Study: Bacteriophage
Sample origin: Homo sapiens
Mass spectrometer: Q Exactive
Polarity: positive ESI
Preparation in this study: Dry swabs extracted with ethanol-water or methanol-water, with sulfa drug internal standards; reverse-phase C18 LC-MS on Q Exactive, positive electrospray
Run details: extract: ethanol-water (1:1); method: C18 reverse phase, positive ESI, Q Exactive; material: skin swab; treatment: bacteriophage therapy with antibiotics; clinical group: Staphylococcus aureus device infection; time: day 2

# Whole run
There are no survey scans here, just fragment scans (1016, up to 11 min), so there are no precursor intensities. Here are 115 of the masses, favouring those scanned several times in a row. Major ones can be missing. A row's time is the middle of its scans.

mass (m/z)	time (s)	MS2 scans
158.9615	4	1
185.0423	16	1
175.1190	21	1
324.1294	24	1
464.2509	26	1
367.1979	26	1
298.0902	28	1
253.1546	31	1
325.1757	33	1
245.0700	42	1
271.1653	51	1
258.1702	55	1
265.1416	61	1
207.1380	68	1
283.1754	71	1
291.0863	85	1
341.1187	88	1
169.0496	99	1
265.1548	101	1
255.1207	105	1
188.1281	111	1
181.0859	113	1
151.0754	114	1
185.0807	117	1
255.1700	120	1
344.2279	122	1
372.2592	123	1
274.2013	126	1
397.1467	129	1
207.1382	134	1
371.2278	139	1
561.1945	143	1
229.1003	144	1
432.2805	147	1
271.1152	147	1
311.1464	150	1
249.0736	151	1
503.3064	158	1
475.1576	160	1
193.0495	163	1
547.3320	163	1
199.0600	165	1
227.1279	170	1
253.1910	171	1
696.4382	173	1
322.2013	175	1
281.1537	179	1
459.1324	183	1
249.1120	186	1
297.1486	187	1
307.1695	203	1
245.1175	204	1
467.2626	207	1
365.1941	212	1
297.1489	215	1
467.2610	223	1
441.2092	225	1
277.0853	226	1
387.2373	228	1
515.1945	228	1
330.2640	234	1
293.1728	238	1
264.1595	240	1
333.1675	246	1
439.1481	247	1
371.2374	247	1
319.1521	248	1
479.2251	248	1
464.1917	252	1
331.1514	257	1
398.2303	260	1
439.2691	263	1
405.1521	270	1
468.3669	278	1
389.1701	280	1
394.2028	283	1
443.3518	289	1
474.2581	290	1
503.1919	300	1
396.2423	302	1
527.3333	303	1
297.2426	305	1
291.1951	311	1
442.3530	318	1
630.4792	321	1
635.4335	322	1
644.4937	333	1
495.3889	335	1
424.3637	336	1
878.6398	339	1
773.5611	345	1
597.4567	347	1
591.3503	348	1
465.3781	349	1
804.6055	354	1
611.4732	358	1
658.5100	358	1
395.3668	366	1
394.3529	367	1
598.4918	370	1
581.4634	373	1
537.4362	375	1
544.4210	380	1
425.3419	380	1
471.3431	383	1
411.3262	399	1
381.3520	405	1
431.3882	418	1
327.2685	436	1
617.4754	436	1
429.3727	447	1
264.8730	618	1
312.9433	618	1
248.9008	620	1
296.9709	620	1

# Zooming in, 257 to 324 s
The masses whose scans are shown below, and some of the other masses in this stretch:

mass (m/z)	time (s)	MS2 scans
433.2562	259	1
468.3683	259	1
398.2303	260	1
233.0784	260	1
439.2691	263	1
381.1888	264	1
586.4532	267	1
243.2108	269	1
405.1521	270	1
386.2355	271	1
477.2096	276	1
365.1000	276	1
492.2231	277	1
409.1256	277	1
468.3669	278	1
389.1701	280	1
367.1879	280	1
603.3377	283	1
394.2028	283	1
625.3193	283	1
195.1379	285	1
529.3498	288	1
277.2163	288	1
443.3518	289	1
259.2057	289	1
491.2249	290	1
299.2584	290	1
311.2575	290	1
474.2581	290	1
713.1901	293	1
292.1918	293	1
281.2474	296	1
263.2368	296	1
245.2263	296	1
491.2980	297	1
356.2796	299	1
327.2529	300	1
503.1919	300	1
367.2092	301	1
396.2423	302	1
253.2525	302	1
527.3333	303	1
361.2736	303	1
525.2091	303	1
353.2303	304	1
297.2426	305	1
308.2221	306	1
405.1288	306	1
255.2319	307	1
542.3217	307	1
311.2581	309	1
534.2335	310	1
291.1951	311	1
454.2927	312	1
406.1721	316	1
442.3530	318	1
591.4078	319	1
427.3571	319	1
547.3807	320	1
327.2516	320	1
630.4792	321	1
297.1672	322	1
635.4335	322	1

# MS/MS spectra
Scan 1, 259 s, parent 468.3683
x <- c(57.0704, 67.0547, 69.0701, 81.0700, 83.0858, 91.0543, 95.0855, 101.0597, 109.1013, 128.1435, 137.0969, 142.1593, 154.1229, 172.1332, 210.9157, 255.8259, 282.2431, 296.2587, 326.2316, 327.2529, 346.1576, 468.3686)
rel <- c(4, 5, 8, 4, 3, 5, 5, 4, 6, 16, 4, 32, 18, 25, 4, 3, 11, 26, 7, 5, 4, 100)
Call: Tentative formulas, best first: C27H50NO5+, score 0.83. If C27H50NO5+: fragment formulas: 327.2529 C19H35O4+, 296.2587 C18H34NO2+, 282.2431 C17H32NO2+, 172.1332 C9H18NO2+, 154.1229 C9H16NO+, 137.0969 C9H13O+, 109.1013 C8H13+, 101.0597 C5H9O2+, 95.0855 C7H11+, 91.0543 C7H7+, 83.0858 C6H11+, 81.0700 C6H9+, 69.0701 C5H9+, 67.0547 C5H7+, 57.0704 C4H9+.

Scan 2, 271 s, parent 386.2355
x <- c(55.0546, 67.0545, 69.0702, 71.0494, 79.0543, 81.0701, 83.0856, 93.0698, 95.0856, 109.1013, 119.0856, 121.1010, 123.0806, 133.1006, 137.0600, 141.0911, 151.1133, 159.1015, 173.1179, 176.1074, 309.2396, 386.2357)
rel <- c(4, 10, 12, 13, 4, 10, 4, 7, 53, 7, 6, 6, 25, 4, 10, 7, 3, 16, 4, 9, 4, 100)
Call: Tentative formulas, best first: C20H36NO4S+, score 0.85. If right, neutral C20H35NO4S, [M+H]+. If C20H36NO4S+: fragment formulas: 176.1074 C11H14NO+, 173.1179 C9H17O3+, 159.1015 C8H15O3+, 141.0911 C8H13O2+, 137.0600 C8H9O2+, 133.1006 C10H13+, 123.0806 C8H11O+, 121.1010 C9H13+, 119.0856 C9H11+, 109.1013 C8H13+, 95.0856 C7H11+, 93.0698 C7H9+, 83.0856 C6H11+, 81.0701 C6H9+, 79.0543 C6H7+, 71.0494 C4H7O+, 69.0702 C5H9+, 67.0545 C5H7+, 55.0546 C4H7+.

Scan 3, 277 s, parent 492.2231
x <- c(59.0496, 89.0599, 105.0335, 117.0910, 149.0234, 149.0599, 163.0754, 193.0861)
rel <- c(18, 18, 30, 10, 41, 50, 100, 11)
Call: Likely formula C25H30O9 ([M+NH4]+, ion C25H34NO9+). (p = 0.98). Class: Benzene and substituted derivatives.
Peak assignments: 193.0861: C11H13O3+; 163.0754: C10H11O2+; 149.0599: C9H9O2+; 149.0234: C8H5O3+; 117.0910: C6H13O2+; 105.0335: C7H5O+; 89.0599: C4H9O2+; 59.0496: C3H7O+

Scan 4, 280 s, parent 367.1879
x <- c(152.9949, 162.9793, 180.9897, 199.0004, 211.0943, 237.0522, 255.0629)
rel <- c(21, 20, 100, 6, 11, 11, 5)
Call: Likely formula C16H31O7P ([M+H]+, ion C16H32O7P+). (p = 0.94). Class: Organic phosphonic acids and derivatives.
Peak assignments: 255.0629: C8H16O7P+; 237.0522: C8H14O6P+; 199.0004: C4H8O7P+; 180.9897: C4H6O6P+; 162.9793: C4H4O5P+; 152.9949: C3H6O5P+
Ranked candidates for C16H31O7P [M+H]+: CCCCOC(=O)CC(C(=O)O)P(=O)(OCCCC)OCCCC (in silico): 0.07; CCCCOC(=O)CC(C(=O)OCCCC)P(=O)(OCC)OCC (in silico): 0.05; something else: 0.88

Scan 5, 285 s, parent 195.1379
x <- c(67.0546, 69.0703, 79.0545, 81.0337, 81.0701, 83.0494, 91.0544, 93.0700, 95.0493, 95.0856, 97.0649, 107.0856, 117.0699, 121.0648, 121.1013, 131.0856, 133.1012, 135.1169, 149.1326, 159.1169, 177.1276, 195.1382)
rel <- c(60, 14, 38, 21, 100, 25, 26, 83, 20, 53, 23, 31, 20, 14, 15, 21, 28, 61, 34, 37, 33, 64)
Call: Composition C12H19O2+; not identified further. (p = 1.00).
Peak assignments: 195.1382: C12H19O2+ precursor; 177.1276: C12H17O+; 159.1169: C12H15+; 149.1326: C11H17+; 135.1169: C10H15+; 133.1012: C10H13+; 131.0856: C10H11+; 121.1013: C9H13+; 121.0648: C8H9O+; 117.0699: C9H9+; 107.0856: C8H11+; 97.0649: C6H9O+; 95.0856: C7H11+; 95.0493: C6H7O+; 93.0700: C7H9+; 91.0544: C7H7+; 83.0494: C5H7O+; 81.0701: C6H9+; 81.0337: C5H5O+; 79.0545: C6H7+; 69.0703: C5H9+; 67.0546: C5H7+

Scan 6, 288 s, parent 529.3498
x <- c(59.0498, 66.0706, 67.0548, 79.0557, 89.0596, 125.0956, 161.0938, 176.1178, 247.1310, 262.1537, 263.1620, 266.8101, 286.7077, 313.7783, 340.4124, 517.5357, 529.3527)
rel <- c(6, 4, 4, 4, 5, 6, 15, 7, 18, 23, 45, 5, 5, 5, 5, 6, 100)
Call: Best ion formula, uncertain: C30H50NaO6+. This ion alone may not settle the call. (p = 0.56).
Peak assignments: 529.3527: C30H50NaO6+ precursor; 263.1620: C14H24NaO3+; 247.1310: C13H20NaO3+; 161.0938: C9H14NaO+; 125.0956: C8H13O+; 67.0548: C5H7+; 59.0498: C3H7O+

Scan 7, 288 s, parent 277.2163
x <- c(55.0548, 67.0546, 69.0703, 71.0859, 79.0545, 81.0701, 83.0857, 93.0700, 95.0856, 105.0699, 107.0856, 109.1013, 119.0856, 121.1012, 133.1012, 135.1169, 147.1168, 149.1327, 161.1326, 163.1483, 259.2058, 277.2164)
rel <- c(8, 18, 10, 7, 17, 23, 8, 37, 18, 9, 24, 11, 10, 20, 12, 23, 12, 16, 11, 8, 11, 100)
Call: Composition C18H29O2+; not identified further. (p = 1.00).
Peak assignments: 277.2164: C18H29O2+ precursor; 259.2058: C18H27O+; 163.1483: C12H19+; 161.1326: C12H17+; 149.1327: C11H17+; 147.1168: C11H15+; 135.1169: C10H15+; 133.1012: C10H13+; 121.1012: C9H13+; 119.0856: C9H11+; 109.1013: C8H13+; 107.0856: C8H11+; 105.0699: C8H9+; 95.0856: C7H11+; 93.0700: C7H9+; 83.0857: C6H11+; 81.0701: C6H9+; 79.0545: C6H7+; 71.0859: C5H11+; 69.0703: C5H9+; 67.0546: C5H7+; 55.0548: C4H7+

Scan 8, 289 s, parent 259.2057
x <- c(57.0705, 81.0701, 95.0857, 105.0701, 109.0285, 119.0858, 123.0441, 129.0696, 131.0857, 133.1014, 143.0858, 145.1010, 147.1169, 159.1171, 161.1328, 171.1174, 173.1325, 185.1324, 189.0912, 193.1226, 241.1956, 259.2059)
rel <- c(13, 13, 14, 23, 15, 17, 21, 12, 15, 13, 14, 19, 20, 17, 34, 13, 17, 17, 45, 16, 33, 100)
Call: Composition C18H27O+; not identified further. (p = 1.00).
Peak assignments: 259.2059: C18H27O+ precursor; 241.1956: C18H25+; 185.1324: C14H17+; 173.1325: C13H17+; 171.1174: C13H15+; 161.1328: C12H17+; 159.1171: C12H15+; 147.1169: C11H15+; 145.1010: C11H13+; 143.0858: C11H11+; 133.1014: C10H13+; 131.0857: C10H11+; 129.0696: C10H9+; 119.0858: C9H11+; 105.0701: C8H9+; 95.0857: C7H11+; 81.0701: C6H9+; 57.0705: C4H9+

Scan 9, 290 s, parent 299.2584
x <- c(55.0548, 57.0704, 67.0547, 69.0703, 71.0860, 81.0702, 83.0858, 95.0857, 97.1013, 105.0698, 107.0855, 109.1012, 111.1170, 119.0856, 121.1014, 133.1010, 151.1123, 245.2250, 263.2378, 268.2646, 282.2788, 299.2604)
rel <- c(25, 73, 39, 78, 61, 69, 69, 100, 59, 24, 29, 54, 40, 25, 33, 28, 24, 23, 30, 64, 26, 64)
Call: Composition C18H35O3+; not identified further. (p = 1.00). Class: Fatty Acyls.
Peak assignments: 299.2604: C18H35O3+ precursor; 263.2378: C18H31O+; 151.1123: C10H15O+; 133.1010: C10H13+; 121.1014: C9H13+; 119.0856: C9H11+; 111.1170: C8H15+; 109.1012: C8H13+; 107.0855: C8H11+; 105.0698: C8H9+; 97.1013: C7H13+; 95.0857: C7H11+; 83.0858: C6H11+; 81.0702: C6H9+; 71.0860: C5H11+; 69.0703: C5H9+; 67.0547: C5H7+; 57.0704: C4H9+; 55.0548: C4H7+

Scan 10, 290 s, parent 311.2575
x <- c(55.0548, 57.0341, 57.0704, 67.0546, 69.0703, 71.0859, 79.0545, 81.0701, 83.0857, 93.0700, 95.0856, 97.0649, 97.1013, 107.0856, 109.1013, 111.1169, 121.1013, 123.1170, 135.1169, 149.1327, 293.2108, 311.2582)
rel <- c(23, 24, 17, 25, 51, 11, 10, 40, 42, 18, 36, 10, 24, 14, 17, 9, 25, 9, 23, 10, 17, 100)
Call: Composition C19H35O3+; not identified further. (p = 1.00). Class: Glycerolipids.
Peak assignments: 311.2582: C19H35O3+ precursor; 149.1327: C11H17+; 135.1169: C10H15+; 123.1170: C9H15+; 121.1013: C9H13+; 111.1169: C8H15+; 109.1013: C8H13+; 107.0856: C8H11+; 97.1013: C7H13+; 97.0649: C6H9O+; 95.0856: C7H11+; 93.0700: C7H9+; 83.0857: C6H11+; 81.0701: C6H9+; 79.0545: C6H7+; 71.0859: C5H11+; 69.0703: C5H9+; 67.0546: C5H7+; 57.0704: C4H9+; 57.0341: C3H5O+; 55.0548: C4H7+

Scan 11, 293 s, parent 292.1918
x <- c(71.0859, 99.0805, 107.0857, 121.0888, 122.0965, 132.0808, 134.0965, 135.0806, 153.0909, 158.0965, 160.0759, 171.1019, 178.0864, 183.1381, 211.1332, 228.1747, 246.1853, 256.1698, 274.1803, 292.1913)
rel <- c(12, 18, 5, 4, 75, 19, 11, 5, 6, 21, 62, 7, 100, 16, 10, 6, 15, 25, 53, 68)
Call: Likely formula C17H25NO3 ([M+H]+, ion C17H26NO3+). (p = 0.82).
Peak assignments: 292.1913: C17H26NO3+ precursor; 274.1803: C17H24NO2+; 256.1698: C17H22NO+; 246.1853: C16H24NO+; 228.1747: C16H22N+; 211.1332: C12H19O3+; 183.1381: C11H19O2+; 178.0864: C10H12NO2+; 171.1019: C9H15O3+; 160.0759: C10H10NO+; 158.0965: C11H12N+; 153.0909: C9H13O2+; 135.0806: C9H11O+; 134.0965: C9H12N+; 132.0808: C9H10N+; 122.0965: C8H12N+; 107.0857: C8H11+; 99.0805: C6H11O+; 71.0859: C5H11+

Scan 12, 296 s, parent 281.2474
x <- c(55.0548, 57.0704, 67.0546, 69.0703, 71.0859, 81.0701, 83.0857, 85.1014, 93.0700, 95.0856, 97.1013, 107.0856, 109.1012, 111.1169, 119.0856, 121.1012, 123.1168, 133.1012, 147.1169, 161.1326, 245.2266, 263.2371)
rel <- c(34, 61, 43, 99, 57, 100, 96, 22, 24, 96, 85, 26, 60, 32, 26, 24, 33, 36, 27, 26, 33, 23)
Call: Composition C18H33O2+; not identified further. (p = 1.00). Class: Fatty Acyls.
Peak assignments: 263.2371: C18H31O+; 245.2266: C18H29+; 147.1169: C11H15+; 133.1012: C10H13+; 123.1168: C9H15+; 121.1012: C9H13+; 119.0856: C9H11+; 111.1169: C8H15+; 109.1012: C8H13+; 107.0856: C8H11+; 97.1013: C7H13+; 95.0856: C7H11+; 93.0700: C7H9+; 85.1014: C6H13+; 83.0857: C6H11+; 81.0701: C6H9+; 71.0859: C5H11+; 69.0703: C5H9+; 67.0546: C5H7+; 57.0704: C4H9+; 55.0548: C4H7+

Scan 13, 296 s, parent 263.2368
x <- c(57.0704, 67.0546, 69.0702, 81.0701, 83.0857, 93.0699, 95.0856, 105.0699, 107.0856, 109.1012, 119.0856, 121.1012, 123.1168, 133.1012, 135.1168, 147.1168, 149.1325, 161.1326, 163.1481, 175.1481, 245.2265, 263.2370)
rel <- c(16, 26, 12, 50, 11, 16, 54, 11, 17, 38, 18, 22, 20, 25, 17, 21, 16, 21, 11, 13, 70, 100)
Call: Composition C18H31O+; not identified further. (p = 1.00). Class: Fatty Acyls.
Peak assignments: 263.2370: C18H31O+ precursor; 245.2265: C18H29+; 175.1481: C13H19+; 163.1481: C12H19+; 161.1326: C12H17+; 149.1325: C11H17+; 147.1168: C11H15+; 135.1168: C10H15+; 133.1012: C10H13+; 123.1168: C9H15+; 121.1012: C9H13+; 119.0856: C9H11+; 109.1012: C8H13+; 107.0856: C8H11+; 105.0699: C8H9+; 95.0856: C7H11+; 93.0699: C7H9+; 83.0857: C6H11+; 81.0701: C6H9+; 69.0702: C5H9+; 67.0546: C5H7+; 57.0704: C4H9+

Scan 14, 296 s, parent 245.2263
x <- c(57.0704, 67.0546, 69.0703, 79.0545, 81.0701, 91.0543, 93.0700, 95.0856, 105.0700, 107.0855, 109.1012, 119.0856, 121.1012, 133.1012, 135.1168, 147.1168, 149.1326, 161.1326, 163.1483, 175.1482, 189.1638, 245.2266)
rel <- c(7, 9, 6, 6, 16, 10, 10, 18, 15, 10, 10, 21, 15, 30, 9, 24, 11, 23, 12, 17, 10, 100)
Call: Composition C18H29+; not identified further. (p = 1.00).
Peak assignments: 245.2266: C18H29+ precursor; 189.1638: C14H21+; 175.1482: C13H19+; 163.1483: C12H19+; 161.1326: C12H17+; 149.1326: C11H17+; 147.1168: C11H15+; 135.1168: C10H15+; 133.1012: C10H13+; 121.1012: C9H13+; 119.0856: C9H11+; 109.1012: C8H13+; 107.0855: C8H11+; 105.0700: C8H9+; 95.0856: C7H11+; 93.0700: C7H9+; 91.0543: C7H7+; 81.0701: C6H9+; 79.0545: C6H7+; 69.0703: C5H9+; 67.0546: C5H7+; 57.0704: C4H9+

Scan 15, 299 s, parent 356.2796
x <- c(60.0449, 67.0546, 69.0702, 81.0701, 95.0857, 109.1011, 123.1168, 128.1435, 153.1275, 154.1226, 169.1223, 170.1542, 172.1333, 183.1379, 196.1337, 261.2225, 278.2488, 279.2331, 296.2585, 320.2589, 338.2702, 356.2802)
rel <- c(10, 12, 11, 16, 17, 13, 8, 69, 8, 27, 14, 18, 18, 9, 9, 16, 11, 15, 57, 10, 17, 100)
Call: Composition C20H38NO4+; not identified further. (p = 0.99).
Peak assignments: 356.2802: C20H38NO4+ precursor; 338.2702: C20H36NO3+; 320.2589: C20H34NO2+; 296.2585: C18H34NO2+; 278.2488: C18H32NO+; 261.2225: C18H29O+; 196.1337: C11H18NO2+; 183.1379: C11H19O2+; 172.1333: C9H18NO2+; 170.1542: C10H20NO+; 169.1223: C10H17O2+; 154.1226: C9H16NO+; 153.1275: C10H17O+; 128.1435: C8H18N+; 123.1168: C9H15+; 109.1011: C8H13+; 95.0857: C7H11+; 81.0701: C6H9+; 69.0702: C5H9+; 67.0546: C5H7+; 60.0449: C2H6NO+

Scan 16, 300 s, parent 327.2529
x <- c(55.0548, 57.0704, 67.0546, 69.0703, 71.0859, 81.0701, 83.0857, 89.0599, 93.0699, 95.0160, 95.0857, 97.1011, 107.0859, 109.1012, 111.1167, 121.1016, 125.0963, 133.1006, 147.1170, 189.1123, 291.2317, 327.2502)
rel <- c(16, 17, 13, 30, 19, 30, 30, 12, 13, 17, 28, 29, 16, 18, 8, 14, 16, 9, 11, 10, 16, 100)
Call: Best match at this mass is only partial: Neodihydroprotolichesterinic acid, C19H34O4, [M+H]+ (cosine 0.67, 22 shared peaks). Tentative formulas, best first: C19H35O4+, score 0.81. If right, neutral C19H34O4, [M+H]+. If C19H35O4+: peaks explained: 291.2317 C19H31O2+, 189.1123 C9H17O4+, 147.1170 C11H15+, 133.1006 C10H13+, 125.0963 C8H13O+, 121.1016 C9H13+, 111.1167 C8H15+, 109.1012 C8H13+, 107.0859 C8H11+, 97.1011 C7H13+, 95.0857 C7H11+, 93.0699 C7H9+, 83.0857 C6H11+, 81.0701 C6H9+, 71.0859 C5H11+, 69.0703 C5H9+, 67.0546 C5H7+, 57.0704 C4H9+, 55.0548 C4H7+. Mass differences fit 2 H2O to 291.2317.

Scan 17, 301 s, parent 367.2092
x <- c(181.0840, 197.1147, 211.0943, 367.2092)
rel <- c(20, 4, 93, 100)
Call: Likely formula C18H32O6 ([M+Na]+, ion C18H32NaO6+). (p = 0.97).
Peak assignments: 367.2092: C18H32NaO6+ precursor; 211.0943: C9H16NaO4+; 197.1147: C9H18NaO3+; 181.0840: C8H14NaO3+

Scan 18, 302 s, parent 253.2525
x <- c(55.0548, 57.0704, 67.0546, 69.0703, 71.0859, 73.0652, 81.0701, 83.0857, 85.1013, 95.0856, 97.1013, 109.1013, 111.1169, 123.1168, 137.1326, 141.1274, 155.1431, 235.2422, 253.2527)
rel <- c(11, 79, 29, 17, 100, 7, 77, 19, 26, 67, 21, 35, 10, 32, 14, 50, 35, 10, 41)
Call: Composition C17H33O+; not identified further. (p = 1.00). Class: Fatty Acyls.
Peak assignments: 253.2527: C17H33O+ precursor; 235.2422: C17H31+; 155.1431: C10H19O+; 141.1274: C9H17O+; 137.1326: C10H17+; 123.1168: C9H15+; 111.1169: C8H15+; 109.1013: C8H13+; 97.1013: C7H13+; 95.0856: C7H11+; 85.1013: C6H13+; 83.0857: C6H11+; 81.0701: C6H9+; 73.0652: C4H9O+; 71.0859: C5H11+; 69.0703: C5H9+; 67.0546: C5H7+; 57.0704: C4H9+; 55.0548: C4H7+

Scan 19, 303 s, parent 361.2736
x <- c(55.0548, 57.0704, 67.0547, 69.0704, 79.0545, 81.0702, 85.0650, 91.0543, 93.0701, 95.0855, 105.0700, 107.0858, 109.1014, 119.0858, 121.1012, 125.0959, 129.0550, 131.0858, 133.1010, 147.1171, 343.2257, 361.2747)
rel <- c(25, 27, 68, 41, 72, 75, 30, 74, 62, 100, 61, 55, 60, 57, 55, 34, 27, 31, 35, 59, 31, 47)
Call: Composition C23H37O3+; not identified further. (p = 1.00).
Peak assignments: 361.2747: C23H37O3+ precursor; 147.1171: C11H15+; 133.1010: C10H13+; 131.0858: C10H11+; 129.0550: C6H9O3+; 125.0959: C8H13O+; 121.1012: C9H13+; 119.0858: C9H11+; 109.1014: C8H13+; 107.0858: C8H11+; 105.0700: C8H9+; 95.0855: C7H11+; 93.0701: C7H9+; 91.0543: C7H7+; 85.0650: C5H9O+; 81.0702: C6H9+; 79.0545: C6H7+; 69.0704: C5H9+; 67.0547: C5H7+; 57.0704: C4H9+; 55.0548: C4H7+

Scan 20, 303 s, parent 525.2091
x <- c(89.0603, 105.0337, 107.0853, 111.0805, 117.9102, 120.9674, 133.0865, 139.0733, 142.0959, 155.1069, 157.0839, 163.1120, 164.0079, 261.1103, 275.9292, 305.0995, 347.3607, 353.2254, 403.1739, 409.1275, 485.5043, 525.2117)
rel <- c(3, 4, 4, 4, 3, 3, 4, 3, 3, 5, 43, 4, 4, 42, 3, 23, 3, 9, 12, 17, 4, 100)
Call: Likely formula C27H34O9 ([M+Na]+, ion C27H34NaO9+). (p = 0.95). Class: Benzene and substituted derivatives.
Peak assignments: 525.2117: C27H34NaO9+ precursor; 409.1275: C21H22NaO7+; 403.1739: C20H28NaO7+; 305.0995: C14H18NaO6+; 261.1103: C13H18NaO4+; 163.1120: C11H15O+; 157.0839: C6H14NaO3+; 155.1069: C9H15O2+; 139.0733: C6H12NaO2+; 133.0865: C6H13O3+; 111.0805: C7H11O+; 107.0853: C8H11+; 105.0337: C7H5O+; 89.0603: C4H9O2+

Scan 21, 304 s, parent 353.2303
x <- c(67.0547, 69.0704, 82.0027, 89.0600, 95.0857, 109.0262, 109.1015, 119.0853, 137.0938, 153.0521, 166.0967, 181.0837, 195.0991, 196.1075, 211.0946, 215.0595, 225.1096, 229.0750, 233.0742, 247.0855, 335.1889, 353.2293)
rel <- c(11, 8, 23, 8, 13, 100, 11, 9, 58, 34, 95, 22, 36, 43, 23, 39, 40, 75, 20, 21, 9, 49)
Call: Low-mass fragments fit 119.0853 C9H11+, 109.1015 C8H13+, 95.0857 C7H11+, 89.0600 C4H9O2+, 69.0704 C5H9+, 67.0547 C5H7+.

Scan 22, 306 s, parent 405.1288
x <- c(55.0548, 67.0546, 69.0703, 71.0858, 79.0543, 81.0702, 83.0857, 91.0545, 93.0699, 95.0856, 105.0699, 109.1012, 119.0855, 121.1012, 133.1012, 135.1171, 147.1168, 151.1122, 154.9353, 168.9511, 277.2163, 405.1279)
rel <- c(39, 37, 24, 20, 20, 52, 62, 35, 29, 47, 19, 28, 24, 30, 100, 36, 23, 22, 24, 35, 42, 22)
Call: Tentative formulas, best first: C19H21N2O8+, score 0.45. Low-mass fragments fit 151.1122 C10H15O+, 147.1168 C11H15+, 135.1171 C10H15+, 133.1012 C10H13+, 121.1012 C9H13+, 119.0855 C9H11+, 109.1012 C8H13+, 105.0699 C8H9+, 95.0856 C7H11+, 93.0699 C7H9+, 91.0545 C7H7+, 83.0857 C6H11+, 81.0702 C6H9+, 79.0543 C6H7+, 71.0858 C5H11+, 69.0703 C5H9+, 67.0546 C5H7+, 55.0548 C4H7+.

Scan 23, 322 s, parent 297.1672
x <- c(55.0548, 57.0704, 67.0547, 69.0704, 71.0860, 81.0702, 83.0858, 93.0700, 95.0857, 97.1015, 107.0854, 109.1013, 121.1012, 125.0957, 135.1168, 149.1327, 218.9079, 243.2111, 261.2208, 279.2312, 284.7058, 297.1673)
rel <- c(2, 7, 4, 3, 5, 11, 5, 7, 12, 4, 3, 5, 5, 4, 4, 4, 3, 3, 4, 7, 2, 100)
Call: Best ion formula, uncertain: C14H26NaO5+. This spectrum alone may not be enough to confirm it. (p = 0.54).
Peak assignments: 297.1673: C14H26NaO5+ precursor; 149.1327: C11H17+; 135.1168: C10H15+; 125.0957: C8H13O+; 121.1012: C9H13+; 109.1013: C8H13+; 107.0854: C8H11+; 97.1015: C7H13+; 95.0857: C7H11+; 93.0700: C7H9+; 83.0858: C6H11+; 81.0702: C6H9+; 71.0860: C5H11+; 69.0704: C5H9+; 67.0547: C5H7+; 57.0704: C4H9+; 55.0548: C4H7+

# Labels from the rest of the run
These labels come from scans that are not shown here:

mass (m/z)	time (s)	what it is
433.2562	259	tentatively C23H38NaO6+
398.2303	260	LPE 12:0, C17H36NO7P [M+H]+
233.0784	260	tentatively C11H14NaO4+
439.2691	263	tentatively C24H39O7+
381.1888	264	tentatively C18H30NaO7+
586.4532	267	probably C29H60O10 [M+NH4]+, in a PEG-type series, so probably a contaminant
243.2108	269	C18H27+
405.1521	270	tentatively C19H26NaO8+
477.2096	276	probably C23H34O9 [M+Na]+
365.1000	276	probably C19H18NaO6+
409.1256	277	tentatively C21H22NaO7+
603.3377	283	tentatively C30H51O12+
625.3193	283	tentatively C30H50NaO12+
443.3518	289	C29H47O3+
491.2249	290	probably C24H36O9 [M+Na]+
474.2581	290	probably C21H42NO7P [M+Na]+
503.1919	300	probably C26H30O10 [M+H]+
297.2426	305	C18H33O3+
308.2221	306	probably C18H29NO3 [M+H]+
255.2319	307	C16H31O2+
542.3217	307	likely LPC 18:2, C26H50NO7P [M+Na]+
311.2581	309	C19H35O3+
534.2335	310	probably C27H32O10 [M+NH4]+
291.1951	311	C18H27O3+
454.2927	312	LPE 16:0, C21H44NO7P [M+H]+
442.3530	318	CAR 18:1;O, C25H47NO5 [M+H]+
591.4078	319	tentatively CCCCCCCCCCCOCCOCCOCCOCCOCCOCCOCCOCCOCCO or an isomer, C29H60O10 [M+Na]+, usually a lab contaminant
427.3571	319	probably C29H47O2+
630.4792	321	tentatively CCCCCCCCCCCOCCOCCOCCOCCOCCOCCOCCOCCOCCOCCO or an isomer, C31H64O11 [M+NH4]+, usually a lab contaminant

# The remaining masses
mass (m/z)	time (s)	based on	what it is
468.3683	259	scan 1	unlabelled
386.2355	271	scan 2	unlabelled
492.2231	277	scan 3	probably C25H30O9 [M+NH4]+
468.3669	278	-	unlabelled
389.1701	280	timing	probably [M+Na]+ of the molecule that gives 367.1879 (C16H31O7P)
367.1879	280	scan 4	probably C16H31O7P [M+H]+
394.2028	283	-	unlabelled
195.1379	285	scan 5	C12H19O2+
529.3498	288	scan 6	tentatively C30H50NaO6+
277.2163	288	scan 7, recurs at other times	C18H29O2+ (perhaps background, or a peak's tail)
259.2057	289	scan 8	C18H27O+
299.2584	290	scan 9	C18H35O3+
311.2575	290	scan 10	C19H35O3+
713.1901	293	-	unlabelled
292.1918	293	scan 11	probably C17H25NO3 [M+H]+
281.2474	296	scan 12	C18H33O2+
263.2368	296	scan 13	C18H31O+
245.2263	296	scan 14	C18H29+
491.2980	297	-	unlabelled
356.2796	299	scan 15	C20H38NO4+
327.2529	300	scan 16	unlabelled
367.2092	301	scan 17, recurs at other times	probably C18H32O6 [M+Na]+ (perhaps background, or a peak's tail)
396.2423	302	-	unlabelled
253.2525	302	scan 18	C17H33O+
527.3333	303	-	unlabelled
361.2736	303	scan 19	C23H37O3+
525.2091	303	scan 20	probably C27H34O9 [M+Na]+
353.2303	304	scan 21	unlabelled
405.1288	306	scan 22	unlabelled
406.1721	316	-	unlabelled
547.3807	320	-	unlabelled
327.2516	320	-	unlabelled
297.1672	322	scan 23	tentatively C14H26NaO5+
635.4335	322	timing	probably [M+Na]+ of the molecule that gives 630.4792 (tentatively CCCCCCCCCCCOCCOCCOCCOCCOCCOCCOCCOCCOCCOCCO or an isomer), usually a lab contaminant

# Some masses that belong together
- At 280 s, 2 masses probably come from one molecule, C16H31O7P: 367.1879 [M+H]+ and 389.1701 [M+Na]+.
- At 321 s, 2 masses probably come from one molecule, tentatively CCCCCCCCCCCOCCOCCOCCOCCOCCOCCOCCOCCOCCOCCO or an isomer (C31H64O11), usually a lab contaminant: 630.4792 [M+NH4]+ and 635.4335 [M+Na]+.